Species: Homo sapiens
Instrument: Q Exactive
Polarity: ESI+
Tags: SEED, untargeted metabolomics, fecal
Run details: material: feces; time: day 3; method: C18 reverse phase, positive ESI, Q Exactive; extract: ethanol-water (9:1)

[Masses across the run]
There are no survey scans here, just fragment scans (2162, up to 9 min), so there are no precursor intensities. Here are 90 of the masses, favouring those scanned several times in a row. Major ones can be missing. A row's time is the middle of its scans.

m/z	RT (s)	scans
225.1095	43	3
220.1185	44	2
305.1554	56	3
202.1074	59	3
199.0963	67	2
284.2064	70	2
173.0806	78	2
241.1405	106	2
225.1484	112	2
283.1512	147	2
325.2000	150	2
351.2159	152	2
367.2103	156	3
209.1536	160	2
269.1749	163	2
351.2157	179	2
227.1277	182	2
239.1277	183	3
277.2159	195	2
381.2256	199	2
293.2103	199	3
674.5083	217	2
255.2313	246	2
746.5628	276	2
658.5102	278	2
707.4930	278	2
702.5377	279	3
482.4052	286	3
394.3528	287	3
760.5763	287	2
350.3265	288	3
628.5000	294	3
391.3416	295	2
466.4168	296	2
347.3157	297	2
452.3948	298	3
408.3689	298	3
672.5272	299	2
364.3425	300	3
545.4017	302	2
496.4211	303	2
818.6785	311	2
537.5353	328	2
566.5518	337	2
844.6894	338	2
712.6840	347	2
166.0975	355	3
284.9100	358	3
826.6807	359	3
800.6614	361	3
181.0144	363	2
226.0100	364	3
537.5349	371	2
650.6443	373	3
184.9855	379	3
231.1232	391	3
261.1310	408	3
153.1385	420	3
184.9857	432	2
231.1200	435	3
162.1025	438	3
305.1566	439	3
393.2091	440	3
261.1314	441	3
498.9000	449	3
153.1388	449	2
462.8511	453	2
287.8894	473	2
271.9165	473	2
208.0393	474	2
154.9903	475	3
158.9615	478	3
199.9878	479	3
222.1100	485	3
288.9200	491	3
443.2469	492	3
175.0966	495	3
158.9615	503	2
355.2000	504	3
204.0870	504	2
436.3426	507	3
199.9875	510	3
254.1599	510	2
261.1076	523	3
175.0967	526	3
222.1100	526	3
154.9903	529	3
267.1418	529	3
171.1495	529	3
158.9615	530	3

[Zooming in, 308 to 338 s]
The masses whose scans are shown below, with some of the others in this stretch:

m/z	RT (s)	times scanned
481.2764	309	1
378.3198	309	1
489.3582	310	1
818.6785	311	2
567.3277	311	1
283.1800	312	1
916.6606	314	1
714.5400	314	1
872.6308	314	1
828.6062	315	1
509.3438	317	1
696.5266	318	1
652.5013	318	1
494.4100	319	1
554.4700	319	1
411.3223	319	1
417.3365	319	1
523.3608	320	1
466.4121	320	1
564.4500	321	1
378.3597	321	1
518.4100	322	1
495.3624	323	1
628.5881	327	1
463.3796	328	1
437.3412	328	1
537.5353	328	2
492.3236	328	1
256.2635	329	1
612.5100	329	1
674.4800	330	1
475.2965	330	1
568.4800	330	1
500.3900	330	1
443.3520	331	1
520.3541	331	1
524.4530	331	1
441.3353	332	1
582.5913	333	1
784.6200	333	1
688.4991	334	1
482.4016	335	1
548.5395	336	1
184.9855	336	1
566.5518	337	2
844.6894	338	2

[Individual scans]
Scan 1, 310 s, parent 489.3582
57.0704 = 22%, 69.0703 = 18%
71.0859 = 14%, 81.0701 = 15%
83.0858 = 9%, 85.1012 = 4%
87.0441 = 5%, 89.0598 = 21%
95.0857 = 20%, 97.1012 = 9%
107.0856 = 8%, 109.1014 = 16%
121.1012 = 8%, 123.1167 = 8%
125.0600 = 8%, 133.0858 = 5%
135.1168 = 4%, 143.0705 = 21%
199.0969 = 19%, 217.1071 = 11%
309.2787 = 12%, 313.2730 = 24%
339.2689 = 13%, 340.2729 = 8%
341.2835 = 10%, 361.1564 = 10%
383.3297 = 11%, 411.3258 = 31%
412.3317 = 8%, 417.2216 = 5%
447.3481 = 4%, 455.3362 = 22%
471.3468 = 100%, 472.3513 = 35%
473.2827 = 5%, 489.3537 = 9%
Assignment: Composition C30H49O5+; not identified further. Estimated probability 0.98.
Annotated peaks: 489.3537 = precursor; 471.3468 = C30H47O4+ loss of H2O; 447.3481 = C28H47O4+ loss of C2H2O; 411.3258 = C28H43O2+ loss of C2H6O3; 383.3297 = C27H43O+; 341.2835 = C24H37O+; 339.2689 = C24H35O+; 313.2730 = C19H37O3+; 309.2787 = C20H37O2+; 217.1071 = C10H17O5+; 199.0969 = C10H15O4+; 143.0705 = C7H11O3+; 135.1168 = C10H15+; 125.0600 = C7H9O2+; 123.1167 = C9H15+; 121.1012 = C9H13+; 109.1014 = C8H13+; 107.0856 = C8H11+; 97.1012 = C7H13+; 95.0857 = C7H11+; 87.0441 = C4H7O2+; 83.0858 = C6H11+; 81.0701 = C6H9+; 71.0859 = C5H11+; 69.0703 = C5H9+; 57.0704 = C4H9+

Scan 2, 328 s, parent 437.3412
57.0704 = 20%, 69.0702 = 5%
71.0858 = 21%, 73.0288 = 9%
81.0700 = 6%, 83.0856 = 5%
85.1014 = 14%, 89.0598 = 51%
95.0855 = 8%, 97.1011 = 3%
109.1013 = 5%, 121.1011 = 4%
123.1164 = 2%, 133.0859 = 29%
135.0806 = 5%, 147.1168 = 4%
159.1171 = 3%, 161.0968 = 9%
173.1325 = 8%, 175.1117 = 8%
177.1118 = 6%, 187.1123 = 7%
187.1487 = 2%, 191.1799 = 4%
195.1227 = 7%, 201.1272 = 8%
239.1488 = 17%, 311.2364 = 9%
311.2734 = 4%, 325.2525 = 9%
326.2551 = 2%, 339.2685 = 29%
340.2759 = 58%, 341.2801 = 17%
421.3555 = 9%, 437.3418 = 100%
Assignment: Best ion formula, uncertain: C30H45O2+. This ion alone may not settle the call. Estimated probability 0.79.
Annotated peaks: 437.3418 = precursor; 340.2759 = C24H36O+•; 339.2685 = C24H35O+ loss of C6H10O; 325.2525 = C23H33O+; 311.2734 = C23H35+; 311.2364 = C22H31O+; 201.1272 = C14H17O+; 191.1799 = C14H23+; 187.1123 = C13H15O+; 175.1117 = C12H15O+; 173.1325 = C13H17+; 161.0968 = C11H13O+; 159.1171 = C12H15+; 147.1168 = C11H15+; 135.0806 = C9H11O+; 121.1011 = C9H13+; 109.1013 = C8H13+; 97.1011 = C7H13+; 95.0855 = C7H11+; 85.1014 = C6H13+; 83.0856 = C6H11+; 81.0700 = C6H9+; 73.0288 = C3H5O2+; 71.0858 = C5H11+; 69.0702 = C5H9+; 57.0704 = C4H9+

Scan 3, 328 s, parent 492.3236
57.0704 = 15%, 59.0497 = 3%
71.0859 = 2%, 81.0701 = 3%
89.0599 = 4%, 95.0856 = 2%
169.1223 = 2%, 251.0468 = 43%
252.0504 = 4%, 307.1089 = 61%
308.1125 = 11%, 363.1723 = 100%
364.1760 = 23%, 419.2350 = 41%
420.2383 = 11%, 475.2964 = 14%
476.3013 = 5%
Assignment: Tentatively bis(2,4-ditert-butylphenyl) hydrogen phosphate, CC(C)(C)c1ccc(OP(=O)(O)Oc2ccc(C(C)(C)C)cc2C(C)(C)C)c(C(C)(C)C)c1 (C28H43O4P, [M+NH4]+). Estimated probability 0.64.
Structure candidates for C28H43O4P [M+NH4]+, most likely first: bis(2,4-ditert-butylphenyl) hydrogen phosphate, CC(C)(C)c1ccc(OP(=O)(O)Oc2ccc(C(C)(C)C)cc2C(C)(C)C)c(C(C)(C)C)c1 (64%); bis(2,6-ditert-butylphenyl) hydrogen phosphate, CC(C)(C)c1cccc(C(C)(C)C)c1OP(=O)(O)Oc1c(C(C)(C)C)cccc1C(C)(C)C (4%); bis(3,5-ditert-butylphenyl) hydrogen phosphate, CC(C)(C)c1cc(OP(=O)(O)Oc2cc(C(C)(C)C)cc(C(C)(C)C)c2)cc(C(C)(C)C)c1 (3%); not listed (29%)
Annotated peaks: 475.2964 = C28H44O4P+ loss of NH3; 419.2350 = C24H36O4P+ loss of C4H11N; 363.1723 = C20H28O4P+; 307.1089 = C16H20O4P+; 251.0468 = C12H12O4P+; 57.0704 = C4H9+

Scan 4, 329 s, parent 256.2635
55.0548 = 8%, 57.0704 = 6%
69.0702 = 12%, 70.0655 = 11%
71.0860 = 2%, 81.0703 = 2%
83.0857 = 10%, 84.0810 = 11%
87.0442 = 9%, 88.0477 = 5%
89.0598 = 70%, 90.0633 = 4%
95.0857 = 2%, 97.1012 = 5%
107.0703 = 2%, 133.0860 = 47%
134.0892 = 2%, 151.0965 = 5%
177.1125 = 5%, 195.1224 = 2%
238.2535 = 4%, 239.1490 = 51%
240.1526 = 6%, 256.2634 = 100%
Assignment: Best ion formula, uncertain: C16H34NO+. This scan alone may not settle the call. Much of the strong signal is not assigned to this ion.

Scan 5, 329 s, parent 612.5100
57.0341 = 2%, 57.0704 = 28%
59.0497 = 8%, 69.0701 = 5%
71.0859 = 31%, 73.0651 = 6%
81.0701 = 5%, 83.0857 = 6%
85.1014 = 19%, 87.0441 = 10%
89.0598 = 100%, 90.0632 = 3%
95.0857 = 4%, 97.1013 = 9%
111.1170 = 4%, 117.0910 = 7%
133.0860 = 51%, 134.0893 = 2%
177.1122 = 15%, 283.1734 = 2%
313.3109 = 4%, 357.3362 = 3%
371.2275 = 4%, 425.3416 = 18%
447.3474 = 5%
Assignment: Likely formula C32H66O9 ([M+NH4]+, ion C32H70NO9+). Estimated probability 0.85.
Structure candidates for C32H66O9 [M+NH4]+, most likely first: CCCCCCCCCCCCCCCCOCCOCCOCCOCCOCCOCCOCCOCCO (47%); not listed (53%)
Annotated peaks: 313.3109 = C20H41O2+; 117.0910 = C6H13O2+; 97.1013 = C7H13+; 87.0441 = C4H7O2+; 85.1014 = C6H13+; 83.0857 = C6H11+; 81.0701 = C6H9+; 73.0651 = C4H9O+; 71.0859 = C5H11+; 69.0701 = C5H9+; 59.0497 = C3H7O+; 57.0704 = C4H9+

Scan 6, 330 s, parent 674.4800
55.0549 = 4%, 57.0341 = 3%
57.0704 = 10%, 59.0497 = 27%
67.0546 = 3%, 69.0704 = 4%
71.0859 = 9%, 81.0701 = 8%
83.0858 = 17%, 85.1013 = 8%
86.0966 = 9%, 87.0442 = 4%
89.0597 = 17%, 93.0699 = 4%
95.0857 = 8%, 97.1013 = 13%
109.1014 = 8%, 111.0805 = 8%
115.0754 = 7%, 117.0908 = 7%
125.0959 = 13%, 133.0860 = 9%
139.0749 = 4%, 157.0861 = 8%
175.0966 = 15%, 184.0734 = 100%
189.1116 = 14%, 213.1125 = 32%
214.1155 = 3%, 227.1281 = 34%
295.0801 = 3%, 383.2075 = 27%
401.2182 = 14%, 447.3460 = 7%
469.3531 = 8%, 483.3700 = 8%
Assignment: Fragments with one fitting formula: 109.1014 C8H13+, 97.1013 C7H13+, 95.0857 C7H11+, 89.0597 C4H9O2+, 86.0966 C5H12N+, 85.1013 C6H13+, 83.0858 C6H11+, 81.0701 C6H9+, 71.0859 C5H11+, 59.0497 C3H7O+, 57.0704 C4H9+. Often a marker: 89.0597 (polyethylene glycol unit); isomers are possible. Formula candidates: C36H69NO8P+ 0.09. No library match.

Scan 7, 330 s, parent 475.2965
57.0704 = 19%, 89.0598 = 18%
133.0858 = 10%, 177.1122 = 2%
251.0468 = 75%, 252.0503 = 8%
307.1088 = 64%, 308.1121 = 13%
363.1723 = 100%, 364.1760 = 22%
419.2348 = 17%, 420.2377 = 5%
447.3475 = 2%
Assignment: Comes out with scan 3, and the two masses fit one molecule, C28H43O4P, as [M+NH4]+ there and [M+H]+ here. The ion is then C28H44O4P+.
Annotated peaks: 419.2348 = C24H36O4P+ loss of C4H8; 363.1723 = C20H28O4P+; 307.1088 = C16H20O4P+; 251.0468 = C12H12O4P+; 57.0704 = C4H9+

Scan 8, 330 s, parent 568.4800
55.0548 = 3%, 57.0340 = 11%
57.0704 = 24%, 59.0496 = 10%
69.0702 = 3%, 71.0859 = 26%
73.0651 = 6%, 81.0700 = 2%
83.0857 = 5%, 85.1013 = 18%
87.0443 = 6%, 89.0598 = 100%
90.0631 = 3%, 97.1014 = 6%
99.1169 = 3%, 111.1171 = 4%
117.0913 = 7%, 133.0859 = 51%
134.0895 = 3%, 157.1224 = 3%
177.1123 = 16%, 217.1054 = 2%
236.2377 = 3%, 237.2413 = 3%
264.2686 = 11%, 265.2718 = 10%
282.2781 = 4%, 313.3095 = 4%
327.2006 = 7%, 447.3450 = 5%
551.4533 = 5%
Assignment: Tentatively CCCCCCCCCCCCCCCCOCCOCCOCCOCCOCCOCCOCCO or a related isomer (C30H62O8, [M+NH4]+). Estimated probability 0.64. Likely class: Organooxygen compounds.
Annotated peaks: 551.4533 = C30H63O8+ loss of NH3; 327.2006 = C14H31O8+; 282.2781 = C18H36NO+; 264.2686 = C18H34N+; 117.0913 = C6H13O2+; 97.1014 = C7H13+; 87.0443 = C4H7O2+; 85.1013 = C6H13+; 83.0857 = C6H11+; 73.0651 = C4H9O+; 71.0859 = C5H11+; 59.0496 = C3H7O+; 57.0704 = C4H9+; 57.0340 = C3H5O+

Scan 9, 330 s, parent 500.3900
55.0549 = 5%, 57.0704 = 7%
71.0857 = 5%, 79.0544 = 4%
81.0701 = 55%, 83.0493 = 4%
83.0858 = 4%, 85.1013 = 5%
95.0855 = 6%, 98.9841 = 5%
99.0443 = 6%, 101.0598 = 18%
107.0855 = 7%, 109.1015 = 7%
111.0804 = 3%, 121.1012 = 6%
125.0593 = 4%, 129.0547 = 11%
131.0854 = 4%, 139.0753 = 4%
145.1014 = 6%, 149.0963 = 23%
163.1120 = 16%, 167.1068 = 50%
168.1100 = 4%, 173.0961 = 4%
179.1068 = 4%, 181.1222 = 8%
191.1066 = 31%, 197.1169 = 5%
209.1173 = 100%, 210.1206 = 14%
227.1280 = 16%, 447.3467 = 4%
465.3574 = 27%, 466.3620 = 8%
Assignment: Best ion formula, uncertain: C28H54NO6+. This scan alone may not settle the call. Estimated probability 0.63.
Annotated peaks: 465.3574 = C28H49O5+ loss of H2O + NH3; 227.1280 = C12H19O4+; 209.1173 = C12H17O3+; 197.1169 = C11H17O3+; 191.1066 = C12H15O2+; 181.1222 = C11H17O2+; 167.1068 = C10H15O2+; 163.1120 = C11H15O+; 149.0963 = C10H13O+; 145.1014 = C11H13+; 131.0854 = C10H11+; 129.0547 = C6H9O3+; 125.0593 = C7H9O2+; 121.1012 = C9H13+; 109.1015 = C8H13+; 107.0855 = C8H11+; 101.0598 = C5H9O2+; 99.0443 = C5H7O2+; 95.0855 = C7H11+; 85.1013 = C6H13+; 81.0701 = C6H9+; 71.0857 = C5H11+; 57.0704 = C4H9+; 55.0549 = C4H7+

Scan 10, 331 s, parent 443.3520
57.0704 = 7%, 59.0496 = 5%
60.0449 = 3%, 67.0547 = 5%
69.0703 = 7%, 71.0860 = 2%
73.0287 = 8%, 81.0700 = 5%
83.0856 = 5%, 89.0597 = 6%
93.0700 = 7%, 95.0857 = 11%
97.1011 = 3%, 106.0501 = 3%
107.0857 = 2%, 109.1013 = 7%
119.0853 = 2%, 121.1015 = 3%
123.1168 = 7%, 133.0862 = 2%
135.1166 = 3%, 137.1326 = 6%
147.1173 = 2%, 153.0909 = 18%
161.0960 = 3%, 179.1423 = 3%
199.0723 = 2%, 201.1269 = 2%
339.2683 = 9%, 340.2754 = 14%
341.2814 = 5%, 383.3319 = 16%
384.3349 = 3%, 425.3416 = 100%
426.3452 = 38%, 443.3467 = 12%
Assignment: Likely formula C29H46O3 ([M+H]+, ion C29H47O3+). Estimated probability 0.82.
Structure candidates for C29H46O3 [M+H]+, most likely first: 7-Oxocholesteryl acetate, CC(=O)OC1CCC2(C)C(=CC(=O)C3C2CCC2(C)C(C(C)CCCC(C)C)CCC32)C1 (24%); CC(=O)C1(O)CCC2(C)C(=CC(=O)C3C2CCC2(C)C(C(C)CCCC(C)C)CCC32)C1 (4%); not listed (72%)
Annotated peaks: 425.3416 = C29H45O2+ loss of H2O; 383.3319 = C27H43O+ loss of C2H4O2; 340.2754 = C24H36O+•; 339.2683 = C24H35O+; 153.0909 = C9H13O2+; 137.1326 = C10H17+; 123.1168 = C9H15+; 109.1013 = C8H13+; 95.0857 = C7H11+; 93.0700 = C7H9+; 83.0856 = C6H11+; 81.0700 = C6H9+; 73.0287 = C3H5O2+; 69.0703 = C5H9+; 67.0547 = C5H7+; 59.0496 = C3H7O+; 57.0704 = C4H9+

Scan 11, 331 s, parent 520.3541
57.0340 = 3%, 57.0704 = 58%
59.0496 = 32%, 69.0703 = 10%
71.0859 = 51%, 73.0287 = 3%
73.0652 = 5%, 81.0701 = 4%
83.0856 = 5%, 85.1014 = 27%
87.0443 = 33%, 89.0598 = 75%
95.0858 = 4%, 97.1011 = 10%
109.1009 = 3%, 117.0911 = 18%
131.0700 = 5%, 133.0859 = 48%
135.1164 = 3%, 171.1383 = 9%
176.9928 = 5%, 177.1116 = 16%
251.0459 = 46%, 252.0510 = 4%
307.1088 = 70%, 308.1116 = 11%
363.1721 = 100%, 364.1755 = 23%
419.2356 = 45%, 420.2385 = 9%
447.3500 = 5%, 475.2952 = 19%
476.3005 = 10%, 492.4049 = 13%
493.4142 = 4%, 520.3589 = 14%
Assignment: Likely formula C30H47O4P ([M+NH4]+, ion C30H51NO4P+). Estimated probability 0.75.
Structure candidates for C30H47O4P [M+NH4]+, most likely first: bis(2,4-ditert-butylphenyl) ethyl phosphate, CCOP(=O)(Oc1ccc(C(C)(C)C)cc1C(C)(C)C)Oc1ccc(C(C)(C)C)cc1C(C)(C)C (45%); not listed (55%)
Annotated peaks: 520.3589 = precursor; 475.2952 = C28H44O4P+ loss of C2H7N; 419.2356 = C24H36O4P+; 363.1721 = C20H28O4P+; 307.1088 = C16H20O4P+; 251.0459 = C12H12O4P+; 97.1011 = C7H13+; 95.0858 = C7H11+; 85.1014 = C6H13+; 83.0856 = C6H11+; 73.0652 = C4H9O+; 71.0859 = C5H11+; 69.0703 = C5H9+; 59.0496 = C3H7O+; 57.0704 = C4H9+

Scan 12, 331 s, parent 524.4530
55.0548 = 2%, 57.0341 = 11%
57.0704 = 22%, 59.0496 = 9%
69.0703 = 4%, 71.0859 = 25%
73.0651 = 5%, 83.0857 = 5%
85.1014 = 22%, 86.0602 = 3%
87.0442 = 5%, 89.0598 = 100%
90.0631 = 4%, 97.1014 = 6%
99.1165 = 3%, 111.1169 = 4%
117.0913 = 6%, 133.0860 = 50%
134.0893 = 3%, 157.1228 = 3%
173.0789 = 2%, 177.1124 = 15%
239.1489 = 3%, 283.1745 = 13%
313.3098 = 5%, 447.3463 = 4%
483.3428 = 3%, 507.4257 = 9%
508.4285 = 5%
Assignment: Tentatively CCCCCCCCCCCCCCCCOCCOCCOCCOCCOCCOCCO or a related isomer (C28H58O7, [M+NH4]+). Estimated probability 0.64. Likely class: Organooxygen compounds.
Annotated peaks: 507.4257 = C28H59O7+ loss of NH3; 283.1745 = C12H27O7+; 117.0913 = C6H13O2+; 97.1014 = C7H13+; 87.0442 = C4H7O2+; 85.1014 = C6H13+; 83.0857 = C6H11+; 73.0651 = C4H9O+; 71.0859 = C5H11+; 69.0703 = C5H9+; 59.0496 = C3H7O+; 57.0704 = C4H9+; 57.0341 = C3H5O+

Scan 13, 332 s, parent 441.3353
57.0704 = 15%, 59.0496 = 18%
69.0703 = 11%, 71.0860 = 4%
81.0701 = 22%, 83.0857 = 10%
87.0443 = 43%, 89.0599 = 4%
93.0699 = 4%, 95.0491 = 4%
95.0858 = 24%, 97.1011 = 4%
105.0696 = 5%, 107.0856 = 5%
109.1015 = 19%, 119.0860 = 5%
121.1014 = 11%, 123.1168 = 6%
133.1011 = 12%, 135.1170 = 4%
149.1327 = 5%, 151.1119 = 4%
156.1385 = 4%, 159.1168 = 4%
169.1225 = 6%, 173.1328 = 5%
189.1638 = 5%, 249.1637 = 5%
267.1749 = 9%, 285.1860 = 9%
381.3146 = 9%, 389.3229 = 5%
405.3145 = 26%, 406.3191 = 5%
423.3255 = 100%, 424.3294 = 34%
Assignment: Likely formula C29H44O3 ([M+H]+, ion C29H45O3+). Estimated probability 0.83.
Annotated peaks: 423.3255 = C29H43O2+ loss of H2O; 405.3145 = C29H41O+ loss of 2 H2O; 381.3146 = C27H41O+ loss of C2H4O2; 285.1860 = C19H25O2+; 267.1749 = C19H23O+; 189.1638 = C14H21+; 173.1328 = C13H17+; 169.1225 = C10H17O2+; 151.1119 = C10H15O+; 149.1327 = C11H17+; 133.1011 = C10H13+; 123.1168 = C9H15+; 121.1014 = C9H13+; 119.0860 = C9H11+; 109.1015 = C8H13+; 107.0856 = C8H11+; 105.0696 = C8H9+; 97.1011 = C7H13+; 95.0858 = C7H11+; 95.0491 = C6H7O+; 87.0443 = C4H7O2+; 83.0857 = C6H11+; 81.0701 = C6H9+; 71.0860 = C5H11+; 69.0703 = C5H9+; 59.0496 = C3H7O+; 57.0704 = C4H9+

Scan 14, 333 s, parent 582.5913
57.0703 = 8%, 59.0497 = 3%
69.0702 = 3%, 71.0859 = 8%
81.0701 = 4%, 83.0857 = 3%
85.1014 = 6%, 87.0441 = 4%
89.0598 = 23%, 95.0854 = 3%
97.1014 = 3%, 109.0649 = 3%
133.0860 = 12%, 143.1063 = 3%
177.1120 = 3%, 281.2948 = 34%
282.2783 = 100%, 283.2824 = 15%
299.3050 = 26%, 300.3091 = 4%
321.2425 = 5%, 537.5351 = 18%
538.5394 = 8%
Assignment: Best ion formula, uncertain: C36H76N3O2+. Estimated probability 0.58.
Structure candidates for C36H72N2O2 [M+NH4]+, most likely first: N-[2-(hexadecanoylamino)ethyl]octadecanamide, CCCCCCCCCCCCCCCCCC(=O)NCCNC(=O)CCCCCCCCCCCCCCC (16%); not listed (84%)
Annotated peaks: 537.5351 = C34H69N2O2+ loss of C2H7N; 299.3050 = C18H39N2O+; 282.2783 = C18H36NO+; 281.2948 = C18H37N2+; 87.0441 = C4H7O2+; 85.1014 = C6H13+; 81.0701 = C6H9+; 71.0859 = C5H11+; 57.0703 = C4H9+

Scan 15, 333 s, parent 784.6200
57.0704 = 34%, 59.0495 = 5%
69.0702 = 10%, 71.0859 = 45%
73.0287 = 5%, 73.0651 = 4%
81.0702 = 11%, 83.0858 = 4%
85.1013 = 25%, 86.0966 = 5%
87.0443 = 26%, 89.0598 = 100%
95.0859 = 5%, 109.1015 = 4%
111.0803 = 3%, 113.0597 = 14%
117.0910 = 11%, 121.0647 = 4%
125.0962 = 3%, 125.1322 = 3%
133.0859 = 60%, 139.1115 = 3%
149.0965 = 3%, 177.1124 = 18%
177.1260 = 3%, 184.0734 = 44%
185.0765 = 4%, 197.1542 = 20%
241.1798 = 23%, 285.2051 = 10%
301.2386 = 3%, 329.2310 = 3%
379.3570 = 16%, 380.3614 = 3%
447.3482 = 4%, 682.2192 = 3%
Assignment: Fragments with one fitting formula: 89.0598 C4H9O2+, 87.0443 C4H7O2+, 85.1013 C6H13+, 81.0702 C6H9+, 71.0859 C5H11+, 69.0702 C5H9+, 59.0495 C3H7O+, 57.0704 C4H9+. Often a marker: 89.0598 (polyethylene glycol unit); isomers are possible. No formula scored well. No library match.

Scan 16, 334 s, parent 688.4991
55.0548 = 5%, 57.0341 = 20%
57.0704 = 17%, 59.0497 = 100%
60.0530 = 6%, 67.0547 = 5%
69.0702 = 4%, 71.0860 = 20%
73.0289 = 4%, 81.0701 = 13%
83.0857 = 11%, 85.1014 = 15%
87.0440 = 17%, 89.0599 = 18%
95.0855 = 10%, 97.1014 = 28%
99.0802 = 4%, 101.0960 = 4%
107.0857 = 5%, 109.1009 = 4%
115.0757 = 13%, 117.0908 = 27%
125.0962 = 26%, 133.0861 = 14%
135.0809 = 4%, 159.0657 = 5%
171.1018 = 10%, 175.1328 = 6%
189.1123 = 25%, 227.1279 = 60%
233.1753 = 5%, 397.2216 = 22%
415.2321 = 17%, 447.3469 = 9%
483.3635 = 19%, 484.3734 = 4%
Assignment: Best ion formula, uncertain: C37H70NO10+.
Annotated peaks: 415.2321 = C21H35O8+; 233.1753 = C12H25O4+; 227.1279 = C12H19O4+; 189.1123 = C9H17O4+; 175.1328 = C9H19O3+; 171.1018 = C9H15O3+; 159.0657 = C7H11O4+; 125.0962 = C8H13O+; 117.0908 = C6H13O2+; 115.0757 = C6H11O2+; 109.1009 = C8H13+; 107.0857 = C8H11+; 97.1014 = C7H13+; 95.0855 = C7H11+; 87.0440 = C4H7O2+; 85.1014 = C6H13+; 83.0857 = C6H11+; 81.0701 = C6H9+; 71.0860 = C5H11+; 67.0547 = C5H7+; 59.0497 = C3H7O+; 57.0704 = C4H9+; 57.0341 = C3H5O+; 55.0548 = C4H7+

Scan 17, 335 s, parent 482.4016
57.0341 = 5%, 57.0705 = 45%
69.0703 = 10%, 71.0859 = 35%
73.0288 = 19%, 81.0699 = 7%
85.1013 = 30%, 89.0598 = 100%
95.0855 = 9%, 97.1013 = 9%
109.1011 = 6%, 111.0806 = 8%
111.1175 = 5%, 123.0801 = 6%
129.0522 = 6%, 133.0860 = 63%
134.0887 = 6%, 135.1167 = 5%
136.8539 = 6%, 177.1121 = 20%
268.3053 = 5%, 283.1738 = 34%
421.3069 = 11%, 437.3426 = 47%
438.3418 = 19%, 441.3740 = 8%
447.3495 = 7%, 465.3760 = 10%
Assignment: Likely formula C25H52O7 ([M+NH4]+, ion C25H56NO7+). Estimated probability 0.83. Likely class: Organooxygen compounds. This scan alone may not settle the call.
Structure candidates for C25H52O7 [M+NH4]+, most likely first: CCCCCCCCCCCCCOCCOCCOCCOCCOCCOCCO (39%); not listed (61%)
Annotated peaks: 465.3760 = C25H53O7+ loss of NH3; 438.3418 = C22H48NO7+ loss of C3H8; 283.1738 = C12H27O7+; 135.1167 = C10H15+; 123.0801 = C8H11O+; 111.1175 = C8H15+; 111.0806 = C7H11O+; 109.1011 = C8H13+; 97.1013 = C7H13+; 95.0855 = C7H11+; 85.1013 = C6H13+; 81.0699 = C6H9+; 73.0288 = C3H5O2+; 71.0859 = C5H11+; 69.0703 = C5H9+; 57.0705 = C4H9+; 57.0341 = C3H5O+

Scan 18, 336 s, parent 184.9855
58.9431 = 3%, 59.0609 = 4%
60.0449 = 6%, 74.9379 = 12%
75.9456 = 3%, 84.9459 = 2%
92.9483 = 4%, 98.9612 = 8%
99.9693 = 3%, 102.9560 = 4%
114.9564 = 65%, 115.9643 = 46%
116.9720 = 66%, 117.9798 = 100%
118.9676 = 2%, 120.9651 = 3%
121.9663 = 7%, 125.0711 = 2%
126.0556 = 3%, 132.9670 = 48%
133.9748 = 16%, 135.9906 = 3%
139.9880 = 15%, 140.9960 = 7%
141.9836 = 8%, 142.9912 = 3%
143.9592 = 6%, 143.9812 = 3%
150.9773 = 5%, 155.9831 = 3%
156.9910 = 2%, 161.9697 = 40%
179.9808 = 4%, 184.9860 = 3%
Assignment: Reads as inorganic or metal-containing ion. Estimated probability 0.80.

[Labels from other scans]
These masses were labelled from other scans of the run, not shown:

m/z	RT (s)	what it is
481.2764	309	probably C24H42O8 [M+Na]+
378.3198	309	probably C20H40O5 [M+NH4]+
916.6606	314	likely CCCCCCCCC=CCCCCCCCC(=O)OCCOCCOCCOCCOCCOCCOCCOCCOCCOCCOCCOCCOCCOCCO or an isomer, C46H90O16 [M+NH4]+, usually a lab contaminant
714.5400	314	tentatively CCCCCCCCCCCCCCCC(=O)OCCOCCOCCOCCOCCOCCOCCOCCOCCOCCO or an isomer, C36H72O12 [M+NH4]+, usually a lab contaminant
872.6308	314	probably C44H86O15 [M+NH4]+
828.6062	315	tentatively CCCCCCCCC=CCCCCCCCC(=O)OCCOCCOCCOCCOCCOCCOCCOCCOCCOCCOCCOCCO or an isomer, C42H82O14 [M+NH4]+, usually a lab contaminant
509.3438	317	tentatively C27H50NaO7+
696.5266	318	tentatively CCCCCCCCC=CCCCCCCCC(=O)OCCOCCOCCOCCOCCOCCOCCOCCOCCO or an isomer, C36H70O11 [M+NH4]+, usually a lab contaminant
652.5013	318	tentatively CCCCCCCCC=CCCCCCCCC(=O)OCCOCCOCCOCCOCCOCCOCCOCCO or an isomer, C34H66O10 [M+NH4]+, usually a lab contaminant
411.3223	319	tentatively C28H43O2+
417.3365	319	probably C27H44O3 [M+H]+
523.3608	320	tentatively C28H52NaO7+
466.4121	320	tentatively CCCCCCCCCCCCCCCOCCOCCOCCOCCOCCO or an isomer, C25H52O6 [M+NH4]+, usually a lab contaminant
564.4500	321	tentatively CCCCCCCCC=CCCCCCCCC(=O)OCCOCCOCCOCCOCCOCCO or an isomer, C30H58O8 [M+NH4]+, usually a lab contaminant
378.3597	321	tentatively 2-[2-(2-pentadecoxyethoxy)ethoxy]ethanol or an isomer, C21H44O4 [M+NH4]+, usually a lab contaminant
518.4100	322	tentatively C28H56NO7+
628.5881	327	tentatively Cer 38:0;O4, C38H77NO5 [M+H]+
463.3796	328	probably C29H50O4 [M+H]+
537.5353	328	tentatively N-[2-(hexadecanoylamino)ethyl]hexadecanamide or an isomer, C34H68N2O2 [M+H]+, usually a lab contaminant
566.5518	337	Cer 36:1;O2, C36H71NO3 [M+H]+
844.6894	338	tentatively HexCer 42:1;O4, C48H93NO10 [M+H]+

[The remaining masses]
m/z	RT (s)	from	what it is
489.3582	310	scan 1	C30H49O5+
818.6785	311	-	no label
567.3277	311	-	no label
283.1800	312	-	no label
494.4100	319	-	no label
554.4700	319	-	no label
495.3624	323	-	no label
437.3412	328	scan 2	tentatively C30H45O2+
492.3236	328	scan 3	tentatively bis(2,4-ditert-butylphenyl) hydrogen phosphate, C28H43O4P [M+NH4]+, usually a lab contaminant
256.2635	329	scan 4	tentatively C16H34NO+ (the spectrum may be mixed)
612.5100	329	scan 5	probably C32H66O9 [M+NH4]+
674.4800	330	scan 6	no label
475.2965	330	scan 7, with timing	probably [M+H]+ of the molecule that gives 492.3236 (C28H43O4P), usually a lab contaminant
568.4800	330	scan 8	tentatively CCCCCCCCCCCCCCCCOCCOCCOCCOCCOCCOCCOCCO or an isomer, C30H62O8 [M+NH4]+, usually a lab contaminant
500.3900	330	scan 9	tentatively C28H54NO6+
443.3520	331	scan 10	probably C29H46O3 [M+H]+
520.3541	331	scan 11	probably C30H47O4P [M+NH4]+
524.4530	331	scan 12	tentatively CCCCCCCCCCCCCCCCOCCOCCOCCOCCOCCOCCO or an isomer, C28H58O7 [M+NH4]+, usually a lab contaminant
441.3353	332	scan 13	probably C29H44O3 [M+H]+
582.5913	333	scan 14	tentatively C36H76N3O2+
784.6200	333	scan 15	no label
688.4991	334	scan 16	tentatively C37H70NO10+
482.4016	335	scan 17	probably C25H52O7 [M+NH4]+
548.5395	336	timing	probably [M+H-H2O]+ of the molecule that gives 566.5518 (Cer 36:1;O2)
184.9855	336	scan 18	probably an inorganic or metal-containing ion

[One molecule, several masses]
- At 328 s, 2 masses probably come from one molecule, tentatively bis(2,4-ditert-butylphenyl) hydrogen phosphate (C28H43O4P), usually a lab contaminant: 492.3236 [M+NH4]+ and 475.2965 [M+H]+.
- At 337 s, 2 masses probably come from one molecule, Cer 36:1;O2 (C36H71NO3): 566.5518 [M+H]+ and 548.5395 [M+H-H2O]+.